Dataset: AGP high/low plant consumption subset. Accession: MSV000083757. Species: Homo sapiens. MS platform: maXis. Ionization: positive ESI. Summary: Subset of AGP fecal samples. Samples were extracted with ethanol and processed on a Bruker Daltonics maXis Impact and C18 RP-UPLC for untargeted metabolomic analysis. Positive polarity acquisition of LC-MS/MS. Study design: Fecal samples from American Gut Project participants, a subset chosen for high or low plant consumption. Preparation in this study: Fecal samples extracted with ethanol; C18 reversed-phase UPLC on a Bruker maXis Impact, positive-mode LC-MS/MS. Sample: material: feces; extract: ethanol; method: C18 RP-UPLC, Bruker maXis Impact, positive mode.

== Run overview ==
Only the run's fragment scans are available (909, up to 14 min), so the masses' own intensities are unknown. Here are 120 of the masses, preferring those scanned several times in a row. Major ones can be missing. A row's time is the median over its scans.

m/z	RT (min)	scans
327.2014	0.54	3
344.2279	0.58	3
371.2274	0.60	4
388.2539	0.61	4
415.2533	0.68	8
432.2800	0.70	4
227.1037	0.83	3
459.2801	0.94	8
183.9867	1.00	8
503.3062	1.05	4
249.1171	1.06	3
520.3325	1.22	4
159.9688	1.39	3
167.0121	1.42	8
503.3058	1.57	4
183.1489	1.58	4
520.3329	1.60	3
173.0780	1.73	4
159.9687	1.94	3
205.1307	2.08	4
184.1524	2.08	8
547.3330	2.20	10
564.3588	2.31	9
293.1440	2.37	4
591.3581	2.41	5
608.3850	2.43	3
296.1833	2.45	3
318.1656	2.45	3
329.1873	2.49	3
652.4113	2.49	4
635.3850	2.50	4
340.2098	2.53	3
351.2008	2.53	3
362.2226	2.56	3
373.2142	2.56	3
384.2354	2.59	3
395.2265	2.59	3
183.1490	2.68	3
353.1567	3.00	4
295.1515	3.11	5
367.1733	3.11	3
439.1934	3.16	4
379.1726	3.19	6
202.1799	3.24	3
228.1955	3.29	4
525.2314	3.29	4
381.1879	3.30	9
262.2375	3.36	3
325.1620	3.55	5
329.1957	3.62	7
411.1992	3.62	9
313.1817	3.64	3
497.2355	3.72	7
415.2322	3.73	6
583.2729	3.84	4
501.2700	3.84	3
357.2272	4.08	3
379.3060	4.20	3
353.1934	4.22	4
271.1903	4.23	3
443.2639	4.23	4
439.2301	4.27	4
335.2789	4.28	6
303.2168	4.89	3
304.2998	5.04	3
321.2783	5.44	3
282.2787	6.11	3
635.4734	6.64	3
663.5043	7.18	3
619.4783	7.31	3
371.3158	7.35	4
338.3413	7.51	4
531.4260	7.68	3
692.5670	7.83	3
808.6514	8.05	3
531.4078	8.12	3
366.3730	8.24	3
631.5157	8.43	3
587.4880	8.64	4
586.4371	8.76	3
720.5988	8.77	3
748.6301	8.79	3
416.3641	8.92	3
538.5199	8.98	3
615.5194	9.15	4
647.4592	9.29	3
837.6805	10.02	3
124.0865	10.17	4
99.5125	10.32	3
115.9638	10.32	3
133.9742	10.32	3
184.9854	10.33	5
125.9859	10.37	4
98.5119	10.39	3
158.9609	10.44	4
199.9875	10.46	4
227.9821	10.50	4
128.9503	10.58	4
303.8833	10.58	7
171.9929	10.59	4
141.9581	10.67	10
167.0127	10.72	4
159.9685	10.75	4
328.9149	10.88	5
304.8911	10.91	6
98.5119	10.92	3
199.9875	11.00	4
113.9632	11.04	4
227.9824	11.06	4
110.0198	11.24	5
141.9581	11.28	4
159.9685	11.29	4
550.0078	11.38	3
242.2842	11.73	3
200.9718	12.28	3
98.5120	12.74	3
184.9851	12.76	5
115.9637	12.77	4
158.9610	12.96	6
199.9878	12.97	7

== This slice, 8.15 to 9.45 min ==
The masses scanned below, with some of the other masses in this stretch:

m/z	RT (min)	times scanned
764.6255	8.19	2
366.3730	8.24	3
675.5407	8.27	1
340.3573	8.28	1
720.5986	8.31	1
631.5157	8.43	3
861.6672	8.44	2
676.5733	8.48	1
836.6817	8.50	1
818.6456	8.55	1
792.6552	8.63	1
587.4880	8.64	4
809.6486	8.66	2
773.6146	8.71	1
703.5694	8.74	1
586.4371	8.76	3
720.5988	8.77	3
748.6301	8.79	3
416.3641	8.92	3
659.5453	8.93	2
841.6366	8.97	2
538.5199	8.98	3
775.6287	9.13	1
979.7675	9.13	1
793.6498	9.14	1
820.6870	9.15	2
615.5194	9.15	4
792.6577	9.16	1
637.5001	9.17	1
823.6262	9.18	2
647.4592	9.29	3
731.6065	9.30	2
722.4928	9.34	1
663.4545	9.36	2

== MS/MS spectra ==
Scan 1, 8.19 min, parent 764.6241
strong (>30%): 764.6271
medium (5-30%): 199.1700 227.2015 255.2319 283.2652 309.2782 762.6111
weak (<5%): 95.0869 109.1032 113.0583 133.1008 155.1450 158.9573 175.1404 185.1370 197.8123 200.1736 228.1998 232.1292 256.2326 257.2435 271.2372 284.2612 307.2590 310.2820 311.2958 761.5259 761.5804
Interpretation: Small ions: 133.1008 C10H13+.

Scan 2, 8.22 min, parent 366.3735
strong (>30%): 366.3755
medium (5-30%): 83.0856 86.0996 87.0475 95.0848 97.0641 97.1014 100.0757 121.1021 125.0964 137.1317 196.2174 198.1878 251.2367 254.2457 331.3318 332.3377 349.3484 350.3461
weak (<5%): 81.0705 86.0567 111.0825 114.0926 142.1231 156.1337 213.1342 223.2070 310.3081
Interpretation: Small ions: 142.1231 C8H16NO+, 137.1317 C10H17+, 125.0964 C8H13O+, 100.0757 C5H10NO+, 97.1014 C7H13+, 95.0848 C7H11+, 83.0856 C6H11+, 81.0705 C6H9+.

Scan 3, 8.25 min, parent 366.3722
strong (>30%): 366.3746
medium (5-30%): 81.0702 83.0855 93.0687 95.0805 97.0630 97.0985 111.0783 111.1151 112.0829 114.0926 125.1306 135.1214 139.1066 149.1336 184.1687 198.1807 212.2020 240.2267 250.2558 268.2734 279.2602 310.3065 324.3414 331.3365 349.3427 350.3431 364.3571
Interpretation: Small ions: 83.0855 C6H11+, 81.0702 C6H9+.

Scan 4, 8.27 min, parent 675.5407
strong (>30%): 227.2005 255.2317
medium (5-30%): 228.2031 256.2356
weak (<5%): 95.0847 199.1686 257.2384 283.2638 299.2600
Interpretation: Tentative composition C38H75O9+. This ion alone may not settle the call.
Peak assignments: 255.2317 C16H31O2+; 227.2005 C14H27O2+

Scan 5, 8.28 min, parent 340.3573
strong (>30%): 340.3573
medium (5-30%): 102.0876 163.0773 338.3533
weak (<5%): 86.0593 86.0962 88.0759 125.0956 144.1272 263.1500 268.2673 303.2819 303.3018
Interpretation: Small ions: 88.0759 C4H10NO+, 86.0962 C5H12N+, 86.0593 C4H8NO+.

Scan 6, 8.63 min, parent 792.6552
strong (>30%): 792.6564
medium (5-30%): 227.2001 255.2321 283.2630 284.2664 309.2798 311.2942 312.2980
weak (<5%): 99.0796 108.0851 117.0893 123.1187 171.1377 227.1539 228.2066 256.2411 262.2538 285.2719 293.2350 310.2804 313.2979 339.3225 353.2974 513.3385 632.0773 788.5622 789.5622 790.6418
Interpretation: Tentative composition C44H90NO10+.
Peak assignments: 792.6564 C44H90NO10+ precursor; 311.2942 C20H39O2+; 283.2630 C18H35O2+; 255.2321 C16H31O2+; 227.2001 C14H27O2+; 171.1377 C10H19O2+

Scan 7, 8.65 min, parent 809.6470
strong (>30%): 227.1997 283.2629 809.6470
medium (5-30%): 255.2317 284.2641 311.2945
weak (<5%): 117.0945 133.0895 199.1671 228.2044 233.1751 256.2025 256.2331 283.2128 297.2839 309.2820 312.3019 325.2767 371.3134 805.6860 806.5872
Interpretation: Tentatively CCCCCCCCCCCCCCCCCC(=O)OCCOCCOCCOCCOCCOCCOC(=O)CCCCCCCCCCCCCCC or a related isomer (C46H90O9, [M+Na]+). This ion alone may not settle the call.
Peak assignments: 809.6470 C46H90NaO9+ precursor; 311.2945 C20H39O2+; 283.2629 C18H35O2+; 255.2317 C16H31O2+; 227.1997 C14H27O2+

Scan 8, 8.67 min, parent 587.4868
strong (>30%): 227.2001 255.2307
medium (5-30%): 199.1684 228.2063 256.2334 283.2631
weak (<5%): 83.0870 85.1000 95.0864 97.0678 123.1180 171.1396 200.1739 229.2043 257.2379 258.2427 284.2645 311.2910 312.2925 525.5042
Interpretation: Tentative composition C34H67O7+.
Peak assignments: 283.2631 C18H35O2+; 255.2307 C16H31O2+; 227.2001 C14H27O2+; 199.1684 C12H23O2+

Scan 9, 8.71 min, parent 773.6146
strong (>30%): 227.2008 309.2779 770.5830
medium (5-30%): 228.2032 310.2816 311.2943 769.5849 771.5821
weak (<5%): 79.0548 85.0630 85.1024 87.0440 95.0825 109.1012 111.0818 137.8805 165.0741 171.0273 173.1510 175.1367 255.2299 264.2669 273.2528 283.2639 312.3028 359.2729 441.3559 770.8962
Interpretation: Tentative composition C44H85O10+.
Peak assignments: 311.2943 C20H39O2+; 309.2779 C20H37O2+; 227.2008 C14H27O2+
Ranked candidates for C44H84O10 [M+H]+: CCCCCCCCC=CCCCCCCCC(=O)OCCOCCOCCOCCOCCOCCOCCOC(=O)CCCCCCCCCCC (in silico), p=22%; something else, p=78%

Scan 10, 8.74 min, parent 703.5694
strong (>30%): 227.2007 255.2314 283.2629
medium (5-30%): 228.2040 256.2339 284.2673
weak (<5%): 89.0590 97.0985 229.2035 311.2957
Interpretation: [M+H]+ of C40H78O9; probably CCCCCCCCCCCCCCCC(=O)OCCOCCOCCOCCOCCOCCOC(=O)CCCCCCCCCCC or a near isomer.
Peak assignments: 283.2629 C18H35O2+; 255.2314 C16H31O2+; 227.2007 C14H27O2+

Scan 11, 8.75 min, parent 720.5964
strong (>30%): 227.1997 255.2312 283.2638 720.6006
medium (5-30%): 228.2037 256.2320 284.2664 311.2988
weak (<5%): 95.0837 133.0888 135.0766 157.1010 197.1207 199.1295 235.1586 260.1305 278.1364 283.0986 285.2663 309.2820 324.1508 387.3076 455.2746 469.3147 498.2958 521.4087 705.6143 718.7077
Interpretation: Comes out with scan 10, and together they fit one molecule, C40H78O9, as [M+H]+ there and [M+NH4]+ here. Tentatively CCCCCCCCCCCCCCCC(=O)OCCOCCOCCOCCOCCOCCOC(=O)CCCCCCCCCCC or a related isomer (C40H78O9, [M+NH4]+).
Peak assignments: 720.6006 C40H82NO9+ precursor; 283.2638 C18H35O2+; 255.2312 C16H31O2+; 227.1997 C14H27O2+

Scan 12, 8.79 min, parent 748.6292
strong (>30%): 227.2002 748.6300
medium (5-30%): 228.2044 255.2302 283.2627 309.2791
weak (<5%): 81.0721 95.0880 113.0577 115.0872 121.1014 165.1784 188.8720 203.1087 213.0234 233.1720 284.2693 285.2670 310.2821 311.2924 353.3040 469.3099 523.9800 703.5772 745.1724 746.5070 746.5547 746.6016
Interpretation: Tentatively CCCCCCCCCCCCCCCCCC(=O)OCCOCCOCCOCCOCCOCCOC(=O)CCCCCCCCCCC or a related isomer (C42H82O9, [M+NH4]+).
Peak assignments: 748.6300 C42H86NO9+ precursor; 311.2924 C20H39O2+; 309.2791 C20H37O2+; 283.2627 C18H35O2+; 255.2302 C16H31O2+; 227.2002 C14H27O2+

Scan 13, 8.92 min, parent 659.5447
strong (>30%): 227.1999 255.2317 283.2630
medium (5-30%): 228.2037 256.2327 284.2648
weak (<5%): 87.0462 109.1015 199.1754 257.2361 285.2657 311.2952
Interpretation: [M+H]+ of C38H74O8; probably CCCCCCCCCCCCCCCC(=O)OCCOCCOCCOCCOCCOC(=O)CCCCCCCCCCC or a near isomer.
Peak assignments: 283.2630 C18H35O2+; 255.2317 C16H31O2+; 227.1999 C14H27O2+

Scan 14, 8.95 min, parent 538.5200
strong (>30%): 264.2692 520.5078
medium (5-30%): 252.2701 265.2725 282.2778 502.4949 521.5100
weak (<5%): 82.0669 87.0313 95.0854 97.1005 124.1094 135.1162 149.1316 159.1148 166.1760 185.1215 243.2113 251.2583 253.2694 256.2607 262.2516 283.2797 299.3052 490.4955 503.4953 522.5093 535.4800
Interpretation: Lipid: Cer 18:1;O2/16:0 (C34H67NO3, [M+H]+). Double-bond positions are not determined.
Peak assignments: 520.5078 C34H66NO2+ (loss of H2O); 502.4949 C34H64NO+ (loss of 2 H2O); 282.2778 C18H36NO+; 264.2692 C18H34N+

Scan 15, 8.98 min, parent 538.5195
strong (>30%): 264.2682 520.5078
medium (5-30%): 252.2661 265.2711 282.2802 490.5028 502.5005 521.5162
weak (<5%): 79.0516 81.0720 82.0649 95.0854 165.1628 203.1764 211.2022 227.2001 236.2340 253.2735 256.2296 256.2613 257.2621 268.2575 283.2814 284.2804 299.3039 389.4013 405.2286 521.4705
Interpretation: ceramide; Cer 18:1;O2/16:0; C34H67NO3; [M+H]+.
Peak assignments: 520.5078 C34H66NO2+ (loss of H2O); 264.2682 C18H34N+; 82.0649 C5H8N+

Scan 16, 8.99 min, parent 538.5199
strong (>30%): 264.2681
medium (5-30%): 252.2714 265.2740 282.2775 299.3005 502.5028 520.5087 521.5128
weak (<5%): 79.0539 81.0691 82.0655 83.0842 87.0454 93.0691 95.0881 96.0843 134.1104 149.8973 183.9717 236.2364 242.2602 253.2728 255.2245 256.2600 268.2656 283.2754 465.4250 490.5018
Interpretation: [M+H]+ of Cer 18:1;O2/16:0, C34H67NO3 (rule-based lipid annotation). Double-bond positions are not determined.
Peak assignments: 520.5087 C34H66NO2+ (loss of H2O); 282.2775 C18H36NO+; 264.2681 C18H34N+; 82.0655 C5H8N+

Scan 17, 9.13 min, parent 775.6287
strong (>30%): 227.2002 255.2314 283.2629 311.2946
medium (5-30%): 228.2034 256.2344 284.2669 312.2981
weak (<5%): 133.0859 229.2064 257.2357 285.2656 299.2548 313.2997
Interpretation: Tentative composition C44H87O10+. This ion alone may not settle the call.
Peak assignments: 311.2946 C20H39O2+; 283.2629 C18H35O2+; 255.2314 C16H31O2+; 227.2002 C14H27O2+

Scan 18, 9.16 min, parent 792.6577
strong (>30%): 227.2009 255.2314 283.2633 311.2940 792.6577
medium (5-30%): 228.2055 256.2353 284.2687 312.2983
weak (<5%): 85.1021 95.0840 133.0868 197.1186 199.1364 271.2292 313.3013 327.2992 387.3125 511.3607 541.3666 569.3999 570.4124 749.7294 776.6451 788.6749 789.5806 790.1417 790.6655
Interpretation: Tentatively CCCCCCCCCCCCCCCCCC(=O)OCCOCCOCCOCCOCCOCCOCCOC(=O)CCCCCCCCCCC or a related isomer (C44H86O10, [M+NH4]+).
Peak assignments: 792.6577 C44H90NO10+ precursor; 311.2940 C20H39O2+; 283.2633 C18H35O2+; 255.2314 C16H31O2+; 227.2009 C14H27O2+

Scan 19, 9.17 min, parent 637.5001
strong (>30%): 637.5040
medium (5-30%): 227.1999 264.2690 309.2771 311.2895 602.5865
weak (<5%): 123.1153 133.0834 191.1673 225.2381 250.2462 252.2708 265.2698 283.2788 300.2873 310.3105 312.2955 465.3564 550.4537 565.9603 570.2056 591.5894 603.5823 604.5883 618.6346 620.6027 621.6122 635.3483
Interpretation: No confident match or formula.

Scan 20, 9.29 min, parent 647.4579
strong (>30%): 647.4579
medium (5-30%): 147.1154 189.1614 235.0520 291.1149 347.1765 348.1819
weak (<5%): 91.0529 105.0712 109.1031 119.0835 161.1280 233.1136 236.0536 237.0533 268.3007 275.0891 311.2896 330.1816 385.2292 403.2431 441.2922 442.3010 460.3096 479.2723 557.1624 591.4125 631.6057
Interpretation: Tentative composition C42H64O3P+. This spectrum alone may not be enough to confirm it.

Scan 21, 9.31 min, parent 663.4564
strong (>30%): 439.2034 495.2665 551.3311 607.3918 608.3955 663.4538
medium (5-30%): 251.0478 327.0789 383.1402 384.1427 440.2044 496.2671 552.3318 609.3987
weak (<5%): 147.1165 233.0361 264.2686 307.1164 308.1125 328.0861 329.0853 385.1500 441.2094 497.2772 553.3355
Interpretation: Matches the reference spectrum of Tris(2,4-di-tert-butylphenyl)phosphate. Formula C42H63O4P, ion [M+H]+, structure CC(C)(C)c1ccc(OP(=O)(Oc2ccc(C(C)(C)C)cc2C(C)(C)C)Oc2ccc(C(C)(C)C)cc2C(C)(C)C)c(C(C)(C)C)c1.
Peak assignments: 663.4538 C42H64O4P+ precursor; 607.3918 C38H56O4P+ (loss of C4H8); 495.2665 C30H40O4P+; 439.2034 C26H32O4P+; 383.1402 C22H24O4P+

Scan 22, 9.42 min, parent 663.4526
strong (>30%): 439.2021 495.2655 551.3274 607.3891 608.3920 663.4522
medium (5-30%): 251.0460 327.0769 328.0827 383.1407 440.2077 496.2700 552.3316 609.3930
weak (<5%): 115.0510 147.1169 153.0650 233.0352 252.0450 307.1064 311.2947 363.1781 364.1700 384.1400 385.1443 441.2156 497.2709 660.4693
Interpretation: [M+H]+, C42H63O4P, CC(C)(C)c1ccc(OP(=O)(Oc2ccc(C(C)(C)C)cc2C(C)(C)C)Oc2ccc(C(C)(C)C)cc2C(C)(C)C)c(C(C)(C)C)c1, Tris(2,4-di-tert-butylphenyl)phosphate [level 2].
Peak assignments: 663.4522 C42H64O4P+ precursor; 607.3891 C38H56O4P+ (loss of C4H8); 551.3274 C34H48O4P+; 495.2655 C30H40O4P+; 441.2156 C26H34O4P+; 439.2021 C26H32O4P+; 383.1407 C22H24O4P+; 327.0769 C18H16O4P+

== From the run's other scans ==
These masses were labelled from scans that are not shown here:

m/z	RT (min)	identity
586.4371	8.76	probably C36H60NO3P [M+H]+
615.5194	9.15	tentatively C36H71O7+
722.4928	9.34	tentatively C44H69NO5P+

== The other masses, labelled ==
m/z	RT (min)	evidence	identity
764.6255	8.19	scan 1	unknown
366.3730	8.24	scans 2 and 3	unknown
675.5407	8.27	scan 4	tentatively C38H75O9+
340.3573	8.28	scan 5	unknown
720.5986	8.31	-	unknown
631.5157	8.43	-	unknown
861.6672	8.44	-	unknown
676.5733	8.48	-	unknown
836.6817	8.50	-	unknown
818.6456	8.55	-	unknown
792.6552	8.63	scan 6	tentatively C44H90NO10+
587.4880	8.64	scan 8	tentatively C34H67O7+
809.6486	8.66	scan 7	tentatively CCCCCCCCCCCCCCCCCC(=O)OCCOCCOCCOCCOCCOCCOC(=O)CCCCCCCCCCCCCCC or an isomer, C46H90O9 [M+Na]+, usually a lab contaminant
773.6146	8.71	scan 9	tentatively C44H85O10+
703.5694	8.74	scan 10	likely CCCCCCCCCCCCCCCC(=O)OCCOCCOCCOCCOCCOCCOC(=O)CCCCCCCCCCC or an isomer, C40H78O9 [M+H]+, usually a lab contaminant
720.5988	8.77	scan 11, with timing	probably [M+NH4]+ of the molecule that gives 703.5694 (C40H78O9), usually a lab contaminant
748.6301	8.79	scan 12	tentatively CCCCCCCCCCCCCCCCCC(=O)OCCOCCOCCOCCOCCOCCOC(=O)CCCCCCCCCCC or an isomer, C42H82O9 [M+NH4]+, usually a lab contaminant
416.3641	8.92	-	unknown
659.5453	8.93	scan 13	likely CCCCCCCCCCCCCCCC(=O)OCCOCCOCCOCCOCCOC(=O)CCCCCCCCCCC or an isomer, C38H74O8 [M+H]+, usually a lab contaminant
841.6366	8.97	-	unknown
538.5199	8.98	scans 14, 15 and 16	Cer 18:1;O2/16:0, C34H67NO3 [M+H]+
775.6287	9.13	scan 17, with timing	probably [M+H]+ of the molecule that gives 792.6577 (C44H86O10), usually a lab contaminant
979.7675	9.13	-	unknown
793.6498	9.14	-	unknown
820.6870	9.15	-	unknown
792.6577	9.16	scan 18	tentatively CCCCCCCCCCCCCCCCCC(=O)OCCOCCOCCOCCOCCOCCOCCOC(=O)CCCCCCCCCCC or an isomer, C44H86O10 [M+NH4]+, usually a lab contaminant
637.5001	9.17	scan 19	unknown
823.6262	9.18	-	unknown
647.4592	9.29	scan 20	tentatively C42H64O3P+
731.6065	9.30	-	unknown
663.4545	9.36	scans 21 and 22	putatively Tris(2,4-di-tert-butylphenyl)phosphate, C42H63O4P [M+H]+, usually a lab contaminant

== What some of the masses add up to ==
- At 8.74 min, 2 masses probably come from one molecule, likely CCCCCCCCCCCCCCCC(=O)OCCOCCOCCOCCOCCOCCOC(=O)CCCCCCCCCCC or an isomer (C40H78O9), usually a lab contaminant: 703.5694 [M+H]+ and 720.5988 [M+NH4]+.
- At 9.16 min, 2 masses probably come from one molecule, tentatively CCCCCCCCCCCCCCCCCC(=O)OCCOCCOCCOCCOCCOCCOCCOC(=O)CCCCCCCCCCC or an isomer (C44H86O10), usually a lab contaminant: 792.6577 [M+NH4]+ and 775.6287 [M+H]+.